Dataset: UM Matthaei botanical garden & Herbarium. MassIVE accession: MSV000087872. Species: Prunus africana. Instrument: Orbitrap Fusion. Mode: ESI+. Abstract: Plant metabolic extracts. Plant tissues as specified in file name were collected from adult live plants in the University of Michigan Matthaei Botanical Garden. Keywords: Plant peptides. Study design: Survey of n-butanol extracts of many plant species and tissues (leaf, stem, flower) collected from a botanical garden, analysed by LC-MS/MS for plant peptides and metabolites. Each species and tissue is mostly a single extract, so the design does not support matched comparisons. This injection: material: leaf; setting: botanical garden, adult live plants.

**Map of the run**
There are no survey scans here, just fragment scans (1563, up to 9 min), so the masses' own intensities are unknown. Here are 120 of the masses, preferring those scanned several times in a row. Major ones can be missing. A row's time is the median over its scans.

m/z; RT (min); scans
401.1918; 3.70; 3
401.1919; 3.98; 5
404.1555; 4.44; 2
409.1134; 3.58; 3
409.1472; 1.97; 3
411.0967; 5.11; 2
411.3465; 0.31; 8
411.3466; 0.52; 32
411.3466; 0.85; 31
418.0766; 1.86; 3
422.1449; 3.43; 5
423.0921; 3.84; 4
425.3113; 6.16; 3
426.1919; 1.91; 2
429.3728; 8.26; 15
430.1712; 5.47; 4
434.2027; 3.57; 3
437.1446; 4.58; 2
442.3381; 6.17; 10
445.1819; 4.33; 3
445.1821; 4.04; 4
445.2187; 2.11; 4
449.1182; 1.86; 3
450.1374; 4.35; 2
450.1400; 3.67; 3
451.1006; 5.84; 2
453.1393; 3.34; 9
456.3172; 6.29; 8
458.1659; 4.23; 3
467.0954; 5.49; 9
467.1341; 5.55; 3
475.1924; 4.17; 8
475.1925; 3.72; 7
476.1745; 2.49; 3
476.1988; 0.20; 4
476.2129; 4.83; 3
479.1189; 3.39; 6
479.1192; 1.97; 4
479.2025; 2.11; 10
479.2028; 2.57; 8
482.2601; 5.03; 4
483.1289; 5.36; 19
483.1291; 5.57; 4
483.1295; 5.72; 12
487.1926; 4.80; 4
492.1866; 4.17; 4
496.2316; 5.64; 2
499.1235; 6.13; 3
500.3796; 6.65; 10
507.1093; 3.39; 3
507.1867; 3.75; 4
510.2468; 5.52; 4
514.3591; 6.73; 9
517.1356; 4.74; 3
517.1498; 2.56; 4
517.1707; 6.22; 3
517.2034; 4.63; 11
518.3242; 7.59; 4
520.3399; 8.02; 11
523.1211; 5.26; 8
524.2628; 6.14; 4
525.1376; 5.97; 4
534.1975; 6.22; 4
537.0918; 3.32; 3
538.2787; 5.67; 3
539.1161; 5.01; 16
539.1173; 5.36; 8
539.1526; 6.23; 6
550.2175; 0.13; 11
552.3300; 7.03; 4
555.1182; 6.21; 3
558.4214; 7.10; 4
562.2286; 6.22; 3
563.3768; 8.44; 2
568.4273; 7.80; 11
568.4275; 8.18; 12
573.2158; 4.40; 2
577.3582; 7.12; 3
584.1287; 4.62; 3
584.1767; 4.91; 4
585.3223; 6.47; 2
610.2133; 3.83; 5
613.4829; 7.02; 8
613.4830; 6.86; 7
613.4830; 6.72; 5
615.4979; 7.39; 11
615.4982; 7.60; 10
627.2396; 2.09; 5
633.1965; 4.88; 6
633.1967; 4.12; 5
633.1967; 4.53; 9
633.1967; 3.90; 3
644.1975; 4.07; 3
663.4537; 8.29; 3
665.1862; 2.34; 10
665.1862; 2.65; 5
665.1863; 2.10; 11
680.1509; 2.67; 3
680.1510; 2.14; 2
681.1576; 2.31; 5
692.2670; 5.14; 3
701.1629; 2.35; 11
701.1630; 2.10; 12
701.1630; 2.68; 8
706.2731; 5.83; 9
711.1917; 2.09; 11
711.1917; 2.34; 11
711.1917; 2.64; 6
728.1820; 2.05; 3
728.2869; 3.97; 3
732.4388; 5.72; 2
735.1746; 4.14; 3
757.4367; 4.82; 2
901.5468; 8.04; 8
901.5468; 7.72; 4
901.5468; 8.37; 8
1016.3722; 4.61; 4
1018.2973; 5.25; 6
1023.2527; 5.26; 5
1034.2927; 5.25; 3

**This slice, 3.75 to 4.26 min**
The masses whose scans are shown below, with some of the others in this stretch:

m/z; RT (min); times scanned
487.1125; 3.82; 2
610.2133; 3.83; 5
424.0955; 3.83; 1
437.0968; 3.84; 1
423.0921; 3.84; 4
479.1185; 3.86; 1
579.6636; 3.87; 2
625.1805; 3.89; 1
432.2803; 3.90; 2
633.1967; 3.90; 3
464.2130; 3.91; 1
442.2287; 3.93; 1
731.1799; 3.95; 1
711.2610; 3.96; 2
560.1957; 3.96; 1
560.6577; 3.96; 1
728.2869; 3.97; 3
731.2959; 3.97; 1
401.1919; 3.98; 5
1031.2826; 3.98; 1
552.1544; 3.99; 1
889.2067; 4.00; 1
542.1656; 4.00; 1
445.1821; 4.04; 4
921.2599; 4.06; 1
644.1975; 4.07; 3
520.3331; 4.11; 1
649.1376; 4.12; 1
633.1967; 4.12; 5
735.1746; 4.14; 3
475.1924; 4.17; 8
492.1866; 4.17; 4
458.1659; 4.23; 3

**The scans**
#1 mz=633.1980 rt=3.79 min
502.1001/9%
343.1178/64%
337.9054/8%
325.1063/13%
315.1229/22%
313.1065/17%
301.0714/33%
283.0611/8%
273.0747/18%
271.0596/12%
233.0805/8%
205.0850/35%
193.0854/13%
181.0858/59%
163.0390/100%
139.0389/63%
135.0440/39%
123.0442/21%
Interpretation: Likely formula C34H32O12 ([M+H]+, ion C34H33O12+).
Peak assignments: 343.1178 C19H19O6+; 315.1229 C18H19O5+; 301.0714 C16H13O6+; 283.0611 C16H11O5+; 233.0805 C13H13O4+; 193.0854 C11H13O3+; 181.0858 C10H13O3+; 163.0390 C9H7O3+; 139.0389 C7H7O3+; 135.0440 C8H7O2+; 123.0442 C7H7O2+

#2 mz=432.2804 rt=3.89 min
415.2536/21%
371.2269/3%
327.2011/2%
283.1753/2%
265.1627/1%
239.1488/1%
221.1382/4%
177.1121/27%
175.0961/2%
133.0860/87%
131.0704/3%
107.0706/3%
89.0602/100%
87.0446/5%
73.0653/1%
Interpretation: [M+NH4]+ of C18H38O10, probably Nonaethylene glycol, OCCOCCOCCOCCOCCOCCOCCOCCOCCO.
Peak assignments: 415.2536 C18H39O10+; 221.1382 C10H21O5+ (piece *CCOCCOCCOCCOCCO); 177.1121 C8H17O4+ (piece *CCOCCOCCOCCO); 133.0860 C6H13O3+ (piece *CCOCCOCCO); 89.0602 C4H9O2+ (piece *CCOCCO); 87.0446 C4H7O2+
Candidates for C18H38O10 [M+NH4]+, with the chance of each: 0.88 Nonaethylene glycol, OCCOCCOCCOCCOCCOCCOCCOCCOCCO; 0.12 something else

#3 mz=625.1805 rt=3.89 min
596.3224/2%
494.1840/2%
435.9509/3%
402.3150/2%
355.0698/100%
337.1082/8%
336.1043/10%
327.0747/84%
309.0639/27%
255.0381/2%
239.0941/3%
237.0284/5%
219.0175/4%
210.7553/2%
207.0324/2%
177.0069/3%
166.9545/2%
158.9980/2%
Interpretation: Likely siloxane background ion.

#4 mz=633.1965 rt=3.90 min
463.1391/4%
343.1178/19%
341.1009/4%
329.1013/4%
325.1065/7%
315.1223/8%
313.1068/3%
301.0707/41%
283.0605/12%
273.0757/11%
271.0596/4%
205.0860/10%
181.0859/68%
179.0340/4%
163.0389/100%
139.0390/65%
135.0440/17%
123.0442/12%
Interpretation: Likely formula C34H32O12 ([M+H]+, ion C34H33O12+).
Peak assignments: 343.1178 C19H19O6+; 301.0707 C16H13O6+; 283.0605 C16H11O5+; 273.0757 C15H13O5+; 205.0860 C12H13O3+; 181.0859 C10H13O3+; 163.0389 C9H7O3+; 139.0390 C7H7O3+; 135.0440 C8H7O2+; 123.0442 C7H7O2+

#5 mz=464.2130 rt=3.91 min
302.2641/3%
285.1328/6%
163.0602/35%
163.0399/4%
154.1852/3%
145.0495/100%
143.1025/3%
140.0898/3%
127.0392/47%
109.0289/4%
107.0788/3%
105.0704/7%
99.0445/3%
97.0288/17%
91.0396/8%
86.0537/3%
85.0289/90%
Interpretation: Likely formula C20H30O11 ([M+NH4]+, ion C20H34NO11+).
Peak assignments: 163.0602 C6H11O5+; 145.0495 C6H9O4+; 127.0392 C6H7O3+; 109.0289 C6H5O2+; 105.0704 C8H9+; 97.0288 C5H5O2+; 91.0396 C3H7O3+; 85.0289 C4H5O2+
Candidates for C20H30O11 [M+NH4]+, with the chance of each: 0.13 OCC1OC(OCC2OC(OCCc3ccccc3)C(O)C(O)C2O)C(O)C(O)C1O; 0.07 Phenethyl sophoroside, OCC1OC(OC2C(OCCc3ccccc3)OC(CO)C(O)C2O)C(O)C(O)C1O; 0.80 something else

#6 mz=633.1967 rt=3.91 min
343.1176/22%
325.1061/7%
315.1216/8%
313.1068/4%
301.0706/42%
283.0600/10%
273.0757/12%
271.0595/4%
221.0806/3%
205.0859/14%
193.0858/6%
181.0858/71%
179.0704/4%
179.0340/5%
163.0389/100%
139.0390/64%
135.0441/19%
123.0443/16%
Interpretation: Likely formula C34H32O12 ([M+H]+, ion C34H33O12+).
Peak assignments: 343.1176 C19H19O6+; 301.0706 C16H13O6+; 283.0600 C16H11O5+; 273.0757 C15H13O5+; 205.0859 C12H13O3+; 193.0858 C11H13O3+; 181.0858 C10H13O3+; 179.0340 C9H7O4+; 163.0389 C9H7O3+; 139.0390 C7H7O3+; 135.0441 C8H7O2+; 123.0443 C7H7O2+

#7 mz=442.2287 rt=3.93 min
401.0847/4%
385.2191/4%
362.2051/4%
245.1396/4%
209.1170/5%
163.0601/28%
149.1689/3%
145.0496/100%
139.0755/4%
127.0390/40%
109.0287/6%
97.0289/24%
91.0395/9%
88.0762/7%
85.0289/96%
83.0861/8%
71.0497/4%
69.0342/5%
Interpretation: Likely formula C18H32O11 ([M+NH4]+, ion C18H36NO11+).
Peak assignments: 209.1170 C12H17O3+; 163.0601 C6H11O5+; 145.0496 C6H9O4+; 127.0390 C6H7O3+; 109.0287 C6H5O2+; 97.0289 C5H5O2+; 91.0395 C3H7O3+; 85.0289 C4H5O2+; 83.0861 C6H11+; 69.0342 C4H5O+

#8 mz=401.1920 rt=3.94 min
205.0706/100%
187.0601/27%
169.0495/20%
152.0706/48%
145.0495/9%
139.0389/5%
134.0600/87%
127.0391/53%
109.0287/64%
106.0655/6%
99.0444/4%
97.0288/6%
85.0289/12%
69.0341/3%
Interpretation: Ranked ion formulas (unconfirmed): C18H29N2O8+ 0.84. Under C18H29N2O8+: assigned product ions: 205.0706 C8H13O6+, 187.0601 C8H11O5+, 169.0495 C8H9O4+, 152.0706 C8H10NO2+, 145.0495 C6H9O4+, 139.0389 C7H7O3+, 134.0600 C8H8NO+, 127.0391 C6H7O3+, 109.0287 C6H5O2+, 106.0655 C7H8N+, 99.0444 C5H7O2+, 97.0288 C5H5O2+, 85.0289 C4H5O2+.

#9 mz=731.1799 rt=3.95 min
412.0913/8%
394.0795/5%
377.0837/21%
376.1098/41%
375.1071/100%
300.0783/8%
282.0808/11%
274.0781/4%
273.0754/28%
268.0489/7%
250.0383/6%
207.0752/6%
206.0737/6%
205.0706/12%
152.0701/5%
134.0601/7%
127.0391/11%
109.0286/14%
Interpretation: Tentative composition C32H36NaO18+.
Peak assignments: 375.1071 C19H19O8+; 273.0754 C15H13O5+; 205.0706 C8H13O6+; 127.0391 C6H7O3+; 109.0286 C6H5O2+

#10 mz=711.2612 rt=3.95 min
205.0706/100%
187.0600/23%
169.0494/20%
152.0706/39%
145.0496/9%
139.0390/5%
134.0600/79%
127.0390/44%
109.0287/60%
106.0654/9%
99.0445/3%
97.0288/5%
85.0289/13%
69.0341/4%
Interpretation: Ranked ion formulas (unconfirmed): C32H43N2O16+ 0.59. Under C32H43N2O16+: assigned ions: 205.0706 C8H13O6+, 187.0600 C8H11O5+, 169.0494 C8H9O4+, 152.0706 C8H10NO2+, 145.0496 C6H9O4+, 139.0390 C7H7O3+, 134.0600 C8H8NO+, 127.0390 C6H7O3+, 109.0287 C6H5O2+, 106.0654 C7H8N+, 97.0288 C5H5O2+, 85.0289 C4H5O2+, 69.0341 C4H5O+.

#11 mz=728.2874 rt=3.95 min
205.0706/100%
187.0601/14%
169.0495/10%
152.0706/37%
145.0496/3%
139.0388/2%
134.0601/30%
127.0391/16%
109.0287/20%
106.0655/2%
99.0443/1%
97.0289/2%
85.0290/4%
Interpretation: Tentative composition C35H47NNaO14+. This ion alone may not settle the call.
Peak assignments: 205.0706 C8H13O6+; 187.0601 C8H11O5+; 169.0495 C8H9O4+; 152.0706 C8H10NO2+; 134.0601 C8H8NO+; 127.0391 C6H7O3+; 109.0287 C6H5O2+

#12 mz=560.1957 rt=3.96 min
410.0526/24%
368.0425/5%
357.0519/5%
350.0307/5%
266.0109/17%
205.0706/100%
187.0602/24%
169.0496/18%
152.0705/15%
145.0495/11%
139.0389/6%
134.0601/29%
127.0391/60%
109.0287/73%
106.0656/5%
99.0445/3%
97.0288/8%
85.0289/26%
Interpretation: Tentative composition C27H31N2O11+. What was isolated is the M+1 isotope of that ion.

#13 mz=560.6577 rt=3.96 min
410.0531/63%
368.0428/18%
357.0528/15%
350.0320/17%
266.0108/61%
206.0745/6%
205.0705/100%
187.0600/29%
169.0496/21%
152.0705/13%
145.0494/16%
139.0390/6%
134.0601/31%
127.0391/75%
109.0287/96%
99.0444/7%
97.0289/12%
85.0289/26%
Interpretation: By mass alone: 152.0705 C8H10NO2+, 139.0390 C7H7O3+, 127.0391 C6H7O3+, 109.0287 C6H5O2+, 99.0444 C5H7O2+, 97.0289 C5H5O2+, 85.0289 C4H5O2+.

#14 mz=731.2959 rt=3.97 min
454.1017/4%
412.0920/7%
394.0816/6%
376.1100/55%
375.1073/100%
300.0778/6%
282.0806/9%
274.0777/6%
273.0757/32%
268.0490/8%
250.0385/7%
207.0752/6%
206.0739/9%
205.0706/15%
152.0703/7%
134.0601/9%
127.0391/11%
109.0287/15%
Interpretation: By mass alone: 134.0601 C8H8NO+, 127.0391 C6H7O3+, 109.0287 C6H5O2+.

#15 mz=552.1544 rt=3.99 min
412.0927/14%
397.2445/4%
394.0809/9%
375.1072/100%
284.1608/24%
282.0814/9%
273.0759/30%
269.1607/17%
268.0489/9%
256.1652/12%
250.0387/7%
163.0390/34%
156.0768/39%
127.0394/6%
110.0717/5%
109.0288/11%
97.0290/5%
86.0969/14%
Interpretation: By mass alone: 156.0768 C6H10N3O2+, 127.0394 C6H7O3+, 110.0717 C5H8N3+, 109.0288 C6H5O2+, 86.0969 C5H12N+.

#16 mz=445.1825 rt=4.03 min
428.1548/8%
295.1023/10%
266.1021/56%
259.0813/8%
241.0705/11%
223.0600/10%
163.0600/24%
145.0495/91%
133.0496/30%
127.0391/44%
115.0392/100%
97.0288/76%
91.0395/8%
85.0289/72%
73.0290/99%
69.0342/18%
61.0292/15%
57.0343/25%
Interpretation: [M+NH4]+ of C19H25NO10; a weak lead is Vicianin, N#CC(OC1OC(COC2OCC(O)C(O)C2O)C(O)C(O)C1O)c1ccccc1 or something close to it.
Peak assignments: 428.1548 C19H26NO10+; 295.1023 C11H19O9+; 266.1021 C13H16NO5+; 259.0813 C11H15O7+; 241.0705 C11H13O6+; 223.0600 C11H11O5+; 163.0600 C6H11O5+; 145.0495 C6H9O4+; 133.0496 C5H9O4+; 127.0391 C6H7O3+; 115.0392 C5H7O3+; 97.0288 C5H5O2+; 91.0395 C3H7O3+; 85.0289 C4H5O2+; 73.0290 C3H5O2+; 69.0342 C4H5O+; 61.0292 C2H5O2+; 57.0343 C3H5O+
Candidates for C19H25NO10 [M+NH4]+, with the chance of each: 0.38 Vicianin, N#CC(OC1OC(COC2OCC(O)C(O)C2O)C(O)C(O)C1O)c1ccccc1; 0.04 N#CCc1ccc(OC2OC(COC3OCC(O)C(O)C3O)C(O)C(O)C2O)cc1 (in silico); 0.58 something else

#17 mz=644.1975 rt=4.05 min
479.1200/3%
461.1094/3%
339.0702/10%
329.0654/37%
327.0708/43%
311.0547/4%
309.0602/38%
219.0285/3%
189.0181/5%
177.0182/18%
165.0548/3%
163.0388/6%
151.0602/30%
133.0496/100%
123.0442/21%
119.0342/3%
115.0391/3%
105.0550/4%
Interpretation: Likely formula C31H30O14 ([M+NH4]+, ion C31H34NO14+). This scan alone may not settle the call.
Peak assignments: 329.0654 C17H13O7+; 327.0708 C14H15O9+; 309.0602 C14H13O8+; 177.0182 C9H5O4+; 163.0388 C9H7O3+; 151.0602 C5H11O5+; 133.0496 C5H9O4+; 123.0442 C7H7O2+; 105.0550 C4H9O3+

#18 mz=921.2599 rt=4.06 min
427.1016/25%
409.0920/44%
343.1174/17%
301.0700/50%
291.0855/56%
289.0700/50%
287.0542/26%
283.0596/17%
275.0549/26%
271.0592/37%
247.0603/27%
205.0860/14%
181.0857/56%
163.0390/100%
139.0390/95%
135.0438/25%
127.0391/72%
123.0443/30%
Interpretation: By mass alone: 139.0390 C7H7O3+, 127.0391 C6H7O3+, 123.0443 C7H7O2+.

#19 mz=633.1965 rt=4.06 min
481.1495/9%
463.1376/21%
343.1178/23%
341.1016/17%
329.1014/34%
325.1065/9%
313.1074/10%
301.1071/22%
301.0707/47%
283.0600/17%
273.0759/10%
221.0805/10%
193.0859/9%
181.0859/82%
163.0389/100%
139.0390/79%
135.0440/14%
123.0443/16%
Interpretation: Likely formula C34H32O12 ([M+H]+, ion C34H33O12+).
Peak assignments: 481.1495 C26H25O9+; 343.1178 C19H19O6+; 313.1074 C18H17O5+; 301.1071 C17H17O5+; 301.0707 C16H13O6+; 283.0600 C16H11O5+; 273.0759 C15H13O5+; 221.0805 C12H13O4+; 193.0859 C11H13O3+; 181.0859 C10H13O3+; 163.0389 C9H7O3+; 139.0390 C7H7O3+; 135.0440 C8H7O2+; 123.0443 C7H7O2+

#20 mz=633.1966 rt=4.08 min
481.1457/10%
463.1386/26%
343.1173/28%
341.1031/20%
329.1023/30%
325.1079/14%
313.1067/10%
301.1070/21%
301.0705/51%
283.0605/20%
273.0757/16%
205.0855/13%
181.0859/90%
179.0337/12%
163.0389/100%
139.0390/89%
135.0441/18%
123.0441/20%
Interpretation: Likely formula C34H32O12 ([M+H]+, ion C34H33O12+).
Peak assignments: 481.1457 C33H21O4+; 463.1386 C26H23O8+; 341.1031 C19H17O6+; 329.1023 C18H17O6+; 325.1079 C19H17O5+; 301.1070 C17H17O5+; 301.0705 C16H13O6+; 283.0605 C16H11O5+; 273.0757 C15H13O5+; 205.0855 C12H13O3+; 181.0859 C10H13O3+; 179.0337 C9H7O4+; 163.0389 C9H7O3+; 139.0390 C7H7O3+; 135.0441 C8H7O2+; 123.0441 C7H7O2+

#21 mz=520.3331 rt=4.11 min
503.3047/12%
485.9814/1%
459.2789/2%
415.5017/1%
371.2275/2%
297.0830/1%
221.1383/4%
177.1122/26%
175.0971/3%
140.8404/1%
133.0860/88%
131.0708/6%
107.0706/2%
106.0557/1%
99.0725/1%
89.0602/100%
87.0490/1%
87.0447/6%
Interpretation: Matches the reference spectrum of undecaethylene glycol. Formula C22H46O12, ion [M+NH4]+, structure OCCOCCOCCOCCOCCOCCOCCOCCOCCOCCOCCO.
Peak assignments: 221.1383 C10H21O5+ (piece *CCOCCOCCOCCOCCO); 177.1122 C8H17O4+ (piece *CCOCCOCCOCCO); 175.0971 C8H15O4+; 133.0860 C6H13O3+ (piece *CCOCCOCCO); 131.0708 C6H11O3+; 89.0602 C4H9O2+ (piece *CCOCCO); 87.0447 C4H7O2+

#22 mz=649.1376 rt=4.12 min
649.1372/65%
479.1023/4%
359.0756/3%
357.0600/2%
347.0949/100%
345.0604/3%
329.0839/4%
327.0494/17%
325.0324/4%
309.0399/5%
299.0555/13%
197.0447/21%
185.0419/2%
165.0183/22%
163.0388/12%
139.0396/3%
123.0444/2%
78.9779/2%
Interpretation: [M+Na]+ of C27H30O17; a weak lead is O=c1cc(-c2ccc(O)c(O)c2)oc2cc(O)c(OC3OC(CO)C(O)C(O)C3OC3OC(CO)C(O)C(O)C3O)c(O)c12 or something close to it.
Peak assignments: 649.1372 C27H30NaO17+ (precursor); 347.0949 C12H20NaO10+; 325.0324 C15H10NaO7+; 309.0399 C17H9O6+; 299.0555 C16H11O6+; 197.0447 C9H9O5+; 165.0183 C8H5O4+; 163.0388 C9H7O3+

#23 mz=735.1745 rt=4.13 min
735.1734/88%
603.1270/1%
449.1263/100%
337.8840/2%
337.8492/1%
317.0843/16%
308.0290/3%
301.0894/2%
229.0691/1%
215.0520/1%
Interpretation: Likely formula C31H36O19 ([M+Na]+, ion C31H36NaO19+).
Peak assignments: 735.1734 C31H36NaO19+ (precursor); 449.1263 C16H26NaO13+; 317.0843 C11H18NaO9+

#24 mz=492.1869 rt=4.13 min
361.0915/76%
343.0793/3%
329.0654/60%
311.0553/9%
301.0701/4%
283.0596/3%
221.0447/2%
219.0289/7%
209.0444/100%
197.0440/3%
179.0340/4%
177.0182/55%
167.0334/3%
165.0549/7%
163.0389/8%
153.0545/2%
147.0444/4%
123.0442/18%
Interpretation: Tentative composition C24H30NO10+.
Peak assignments: 361.0915 C18H17O8+; 329.0654 C17H13O7+; 219.0289 C11H7O5+; 209.0444 C10H9O5+; 177.0182 C9H5O4+; 165.0549 C9H9O3+; 163.0389 C9H7O3+; 123.0442 C7H7O2+

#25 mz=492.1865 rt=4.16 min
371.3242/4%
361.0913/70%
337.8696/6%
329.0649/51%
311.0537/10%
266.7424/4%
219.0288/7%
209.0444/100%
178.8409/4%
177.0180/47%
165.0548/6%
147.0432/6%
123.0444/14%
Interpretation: Tentative composition C24H30NO10+.
Peak assignments: 219.0288 C11H7O5+; 209.0444 C10H9O5+; 177.0180 C9H5O4+; 165.0548 C9H9O3+; 123.0444 C7H7O2+

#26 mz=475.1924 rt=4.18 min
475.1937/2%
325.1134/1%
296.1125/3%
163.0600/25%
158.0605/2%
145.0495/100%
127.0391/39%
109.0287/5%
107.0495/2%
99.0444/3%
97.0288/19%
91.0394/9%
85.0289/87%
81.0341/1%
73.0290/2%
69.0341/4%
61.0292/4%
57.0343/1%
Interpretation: amygdalin, C20H27NO11, [M+NH4]+, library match (level 2). SMILES c1cccc(C(C#N)OC2OC(COC3OC(CO)C(O)C(O)C3O)C(O)C(O)C2O)c1 Isomers are not excluded.
Peak assignments: 475.1937 C20H31N2O11+ (precursor); 296.1125 C14H18NO6+; 163.0600 C6H11O5+; 158.0605 C10H8NO+; 145.0495 C6H9O4+; 127.0391 C6H7O3+; 109.0287 C6H5O2+; 107.0495 C7H7O+; 99.0444 C5H7O2+; 97.0288 C5H5O2+; 91.0394 C3H7O3+; 85.0289 C4H5O2+; 81.0341 C5H5O+; 73.0290 C3H5O2+; 69.0341 C4H5O+; 61.0292 C2H5O2+; 57.0343 C3H5O+

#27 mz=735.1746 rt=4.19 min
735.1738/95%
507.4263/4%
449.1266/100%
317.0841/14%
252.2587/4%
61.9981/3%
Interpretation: Likely formula C31H36O19 ([M+Na]+, ion C31H36NaO19+).
Peak assignments: 735.1738 C31H36NaO19+ (precursor); 449.1266 C16H26NaO13+; 317.0841 C11H18NaO9+

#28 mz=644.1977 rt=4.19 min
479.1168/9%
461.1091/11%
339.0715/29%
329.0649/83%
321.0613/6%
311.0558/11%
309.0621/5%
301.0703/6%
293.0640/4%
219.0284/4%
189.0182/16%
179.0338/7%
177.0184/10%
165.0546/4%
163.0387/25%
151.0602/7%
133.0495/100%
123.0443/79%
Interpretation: By mass alone: 151.0602 C5H11O5+, 133.0495 C5H9O4+, 123.0443 C7H7O2+.

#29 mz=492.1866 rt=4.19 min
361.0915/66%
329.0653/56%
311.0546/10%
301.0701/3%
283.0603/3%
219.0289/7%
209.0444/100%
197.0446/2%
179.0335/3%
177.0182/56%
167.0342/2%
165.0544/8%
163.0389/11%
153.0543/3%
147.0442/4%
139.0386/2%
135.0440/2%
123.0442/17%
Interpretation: Tentative composition C24H30NO10+.
Peak assignments: 361.0915 C18H17O8+; 329.0653 C17H13O7+; 219.0289 C11H7O5+; 209.0444 C10H9O5+; 177.0182 C9H5O4+; 165.0544 C9H9O3+; 163.0389 C9H7O3+; 123.0442 C7H7O2+

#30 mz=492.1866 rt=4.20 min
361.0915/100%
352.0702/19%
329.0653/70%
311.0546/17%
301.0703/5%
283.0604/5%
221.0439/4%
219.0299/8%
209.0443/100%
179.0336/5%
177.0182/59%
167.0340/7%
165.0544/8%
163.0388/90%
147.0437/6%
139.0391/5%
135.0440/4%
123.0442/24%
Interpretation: Tentative composition C24H30NO10+.
Peak assignments: 361.0915 C18H17O8+; 329.0653 C17H13O7+; 283.0604 C16H11O5+; 219.0299 C11H7O5+; 209.0443 C10H9O5+; 179.0336 C9H7O4+; 177.0182 C9H5O4+; 167.0340 C8H7O4+; 165.0544 C9H9O3+; 163.0388 C9H7O3+; 147.0437 C9H7O2+; 139.0391 C7H7O3+; 135.0440 C8H7O2+; 123.0442 C7H7O2+

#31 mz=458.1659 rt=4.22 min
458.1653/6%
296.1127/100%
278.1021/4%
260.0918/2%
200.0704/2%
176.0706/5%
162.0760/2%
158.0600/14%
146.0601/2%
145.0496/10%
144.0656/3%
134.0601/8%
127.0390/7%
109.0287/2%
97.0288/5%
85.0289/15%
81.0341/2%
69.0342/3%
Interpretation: Comes out with scan 26, and the two masses fit one molecule, C20H27NO11, as [M+NH4]+ there and [M+H]+ here. Neutral formula C20H27NO11 ([M+H]+); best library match amygdalin, SMILES N#CC(OC1OC(COC2OC(CO)C(O)C(O)C2O)C(O)C(O)C1O)c1ccccc1. A positional isomer or stereoisomer could give the same spectrum.
Peak assignments: 458.1653 C20H28NO11+ (precursor); 296.1127 C14H18NO6+; 278.1021 C14H16NO5+; 260.0918 C14H14NO4+; 200.0704 C12H10NO2+; 176.0706 C10H10NO2+; 162.0760 C6H12NO4+; 158.0600 C10H8NO+; 146.0601 C9H8NO+; 145.0496 C6H9O4+; 144.0656 C6H10NO3+; 134.0601 C8H8NO+; 127.0390 C6H7O3+; 109.0287 C6H5O2+; 97.0288 C5H5O2+; 85.0289 C4H5O2+; 81.0341 C5H5O+; 69.0342 C4H5O+

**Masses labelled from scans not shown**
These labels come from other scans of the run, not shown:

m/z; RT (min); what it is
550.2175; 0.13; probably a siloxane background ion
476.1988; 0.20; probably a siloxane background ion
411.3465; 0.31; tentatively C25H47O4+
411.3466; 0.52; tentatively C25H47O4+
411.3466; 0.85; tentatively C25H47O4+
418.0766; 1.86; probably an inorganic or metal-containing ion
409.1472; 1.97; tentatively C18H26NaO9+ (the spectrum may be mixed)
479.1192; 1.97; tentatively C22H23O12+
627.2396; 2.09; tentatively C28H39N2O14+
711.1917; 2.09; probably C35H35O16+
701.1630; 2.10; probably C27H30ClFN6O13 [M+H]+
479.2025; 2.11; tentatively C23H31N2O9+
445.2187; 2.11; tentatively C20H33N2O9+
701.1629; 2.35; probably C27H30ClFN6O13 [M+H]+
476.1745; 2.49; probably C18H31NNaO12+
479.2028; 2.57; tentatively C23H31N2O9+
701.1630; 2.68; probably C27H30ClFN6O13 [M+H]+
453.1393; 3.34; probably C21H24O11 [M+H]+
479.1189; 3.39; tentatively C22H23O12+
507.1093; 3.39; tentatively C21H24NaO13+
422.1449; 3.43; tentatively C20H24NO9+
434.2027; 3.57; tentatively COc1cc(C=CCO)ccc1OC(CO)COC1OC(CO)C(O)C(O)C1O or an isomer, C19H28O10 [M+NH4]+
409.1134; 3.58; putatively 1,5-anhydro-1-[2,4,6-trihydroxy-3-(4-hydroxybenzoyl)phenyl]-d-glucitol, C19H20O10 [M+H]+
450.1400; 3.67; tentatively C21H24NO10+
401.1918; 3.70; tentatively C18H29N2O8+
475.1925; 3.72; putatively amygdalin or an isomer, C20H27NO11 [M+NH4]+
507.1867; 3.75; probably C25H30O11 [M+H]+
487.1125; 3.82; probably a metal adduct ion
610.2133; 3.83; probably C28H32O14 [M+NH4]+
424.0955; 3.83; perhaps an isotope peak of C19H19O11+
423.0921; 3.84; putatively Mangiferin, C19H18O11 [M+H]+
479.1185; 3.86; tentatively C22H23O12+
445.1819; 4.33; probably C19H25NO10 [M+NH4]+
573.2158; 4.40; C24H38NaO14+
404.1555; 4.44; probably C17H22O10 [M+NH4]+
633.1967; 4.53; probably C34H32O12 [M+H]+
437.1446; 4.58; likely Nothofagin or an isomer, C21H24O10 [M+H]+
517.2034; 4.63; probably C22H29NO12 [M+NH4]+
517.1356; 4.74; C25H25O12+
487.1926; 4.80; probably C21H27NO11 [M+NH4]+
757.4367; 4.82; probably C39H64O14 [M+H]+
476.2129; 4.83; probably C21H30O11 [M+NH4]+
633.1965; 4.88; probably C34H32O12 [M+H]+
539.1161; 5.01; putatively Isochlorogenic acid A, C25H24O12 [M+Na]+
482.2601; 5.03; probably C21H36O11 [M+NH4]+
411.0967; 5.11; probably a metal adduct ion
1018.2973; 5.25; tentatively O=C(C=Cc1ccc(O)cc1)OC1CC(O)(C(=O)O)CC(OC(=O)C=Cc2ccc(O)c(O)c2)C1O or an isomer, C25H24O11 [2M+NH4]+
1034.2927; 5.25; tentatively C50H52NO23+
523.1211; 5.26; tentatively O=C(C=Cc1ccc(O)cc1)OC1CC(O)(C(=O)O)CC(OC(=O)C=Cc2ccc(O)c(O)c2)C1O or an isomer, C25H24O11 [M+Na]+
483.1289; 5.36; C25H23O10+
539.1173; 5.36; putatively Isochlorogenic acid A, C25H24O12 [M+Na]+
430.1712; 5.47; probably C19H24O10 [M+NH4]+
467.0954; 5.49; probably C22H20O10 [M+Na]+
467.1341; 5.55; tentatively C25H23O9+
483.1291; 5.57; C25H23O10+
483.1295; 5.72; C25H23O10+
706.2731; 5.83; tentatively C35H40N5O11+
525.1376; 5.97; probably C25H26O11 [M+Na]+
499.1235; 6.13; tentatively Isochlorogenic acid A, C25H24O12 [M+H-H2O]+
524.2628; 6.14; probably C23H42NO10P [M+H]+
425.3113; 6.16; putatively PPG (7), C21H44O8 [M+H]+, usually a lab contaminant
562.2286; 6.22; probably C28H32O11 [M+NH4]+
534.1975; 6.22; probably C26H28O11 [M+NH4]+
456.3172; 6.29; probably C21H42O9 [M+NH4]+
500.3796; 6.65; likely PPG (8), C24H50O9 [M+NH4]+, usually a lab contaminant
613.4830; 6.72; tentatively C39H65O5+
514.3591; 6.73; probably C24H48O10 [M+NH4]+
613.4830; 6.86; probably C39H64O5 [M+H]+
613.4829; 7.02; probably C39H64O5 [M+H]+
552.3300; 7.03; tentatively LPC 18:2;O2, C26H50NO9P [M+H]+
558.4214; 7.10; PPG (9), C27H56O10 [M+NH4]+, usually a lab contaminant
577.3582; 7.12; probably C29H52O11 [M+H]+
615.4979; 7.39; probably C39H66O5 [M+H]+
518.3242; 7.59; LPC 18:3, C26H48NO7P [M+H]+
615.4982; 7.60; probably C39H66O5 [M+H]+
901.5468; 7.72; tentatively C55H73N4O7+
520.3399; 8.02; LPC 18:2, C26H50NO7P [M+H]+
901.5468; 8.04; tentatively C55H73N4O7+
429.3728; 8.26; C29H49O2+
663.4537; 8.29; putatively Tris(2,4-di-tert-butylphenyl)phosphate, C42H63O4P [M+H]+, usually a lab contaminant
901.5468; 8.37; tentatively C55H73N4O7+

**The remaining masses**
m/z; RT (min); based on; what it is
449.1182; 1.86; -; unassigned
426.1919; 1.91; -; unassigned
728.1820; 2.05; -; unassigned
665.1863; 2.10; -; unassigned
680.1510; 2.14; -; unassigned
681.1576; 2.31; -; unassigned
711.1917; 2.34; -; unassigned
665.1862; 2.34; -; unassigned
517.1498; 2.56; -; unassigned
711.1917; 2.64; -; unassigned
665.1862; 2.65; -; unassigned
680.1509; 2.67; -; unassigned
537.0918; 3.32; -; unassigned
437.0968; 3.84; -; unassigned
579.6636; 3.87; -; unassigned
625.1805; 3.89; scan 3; probably a siloxane background ion
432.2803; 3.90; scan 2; likely Nonaethylene glycol, C18H38O10 [M+NH4]+, usually a lab contaminant
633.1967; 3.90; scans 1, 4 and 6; probably C34H32O12 [M+H]+
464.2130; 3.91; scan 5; probably C20H30O11 [M+NH4]+
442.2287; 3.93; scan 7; probably C18H32O11 [M+NH4]+
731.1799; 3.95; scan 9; tentatively C32H36NaO18+
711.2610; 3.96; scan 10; unassigned
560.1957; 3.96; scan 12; perhaps an isotope peak of C27H31N2O11+
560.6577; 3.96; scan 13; unassigned
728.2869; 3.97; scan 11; tentatively C35H47NNaO14+
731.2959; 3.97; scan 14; unassigned
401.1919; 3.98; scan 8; unassigned
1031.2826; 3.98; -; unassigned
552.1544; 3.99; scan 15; unassigned
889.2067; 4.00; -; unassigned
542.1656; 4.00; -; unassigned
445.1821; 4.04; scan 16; tentatively Vicianin or an isomer, C19H25NO10 [M+NH4]+
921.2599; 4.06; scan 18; unassigned
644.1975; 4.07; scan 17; probably C31H30O14 [M+NH4]+
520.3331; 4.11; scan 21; putatively undecaethylene glycol, C22H46O12 [M+NH4]+, usually a lab contaminant
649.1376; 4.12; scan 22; tentatively O=c1cc(-c2ccc(O)c(O)c2)oc2cc(O)c(OC3OC(CO)C(O)C(O)C3OC3OC(CO)C(O)C(O)C3O)c(O)c12 or an isomer, C27H30O17 [M+Na]+
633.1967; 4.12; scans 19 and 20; probably C34H32O12 [M+H]+
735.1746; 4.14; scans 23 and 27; probably C31H36O19 [M+Na]+
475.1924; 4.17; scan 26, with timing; probably [M+NH4]+ of the molecule that gives 458.1659 (putatively amygdalin or an isomer)
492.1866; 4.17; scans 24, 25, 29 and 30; tentatively C24H30NO10+
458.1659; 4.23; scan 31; putatively amygdalin or an isomer, C20H27NO11 [M+H]+
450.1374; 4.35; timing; probably [M+Na]+ of the molecule that gives 445.1819 (C19H25NO10)
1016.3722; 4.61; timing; probably [2M+NH4]+ of the molecule that gives 517.2034 (C22H29NO12)
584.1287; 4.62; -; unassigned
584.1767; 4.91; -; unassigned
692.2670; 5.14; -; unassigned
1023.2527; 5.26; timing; probably [2M+Na]+ of the molecule that gives 523.1211 (C25H24O11)
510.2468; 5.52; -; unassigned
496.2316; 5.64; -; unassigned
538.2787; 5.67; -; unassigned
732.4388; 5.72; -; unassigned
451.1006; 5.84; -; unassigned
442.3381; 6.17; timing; probably [M+NH4]+ of the molecule that gives 425.3113 (putatively PPG (7)), usually a lab contaminant
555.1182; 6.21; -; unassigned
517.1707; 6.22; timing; probably [M+H]+ of the molecule that gives 534.1975 (C26H28O11)
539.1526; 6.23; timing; probably [M+Na]+ of the molecule that gives 534.1975 (C26H28O11)
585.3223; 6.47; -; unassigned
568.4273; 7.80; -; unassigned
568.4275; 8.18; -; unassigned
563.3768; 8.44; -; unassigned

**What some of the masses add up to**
- At 4.23 min, 2 masses probably come from one molecule, putatively amygdalin or an isomer (C20H27NO11): 458.1659 [M+H]+ and 475.1924 [M+NH4]+.
- At 4.33 min, 2 masses probably come from one molecule, C19H25NO10: 445.1819 [M+NH4]+ and 450.1374 [M+Na]+.
- At 4.63 min, 2 masses probably come from one molecule, C22H29NO12: 517.2034 [M+NH4]+ and 1016.3722 [2M+NH4]+.
- At 5.26 min, 2 masses probably come from one molecule, tentatively O=C(C=Cc1ccc(O)cc1)OC1CC(O)(C(=O)O)CC(OC(=O)C=Cc2ccc(O)c(O)c2)C1O or an isomer (C25H24O11): 523.1211 [M+Na]+ and 1023.2527 [2M+Na]+.
- At 6.16 min, 2 masses probably come from one molecule, putatively PPG (7) (C21H44O8), usually a lab contaminant: 425.3113 [M+H]+ and 442.3381 [M+NH4]+.
- At 6.22 min, 3 masses probably come from one molecule, C26H28O11: 534.1975 [M+NH4]+, 517.1707 [M+H]+ and 539.1526 [M+Na]+.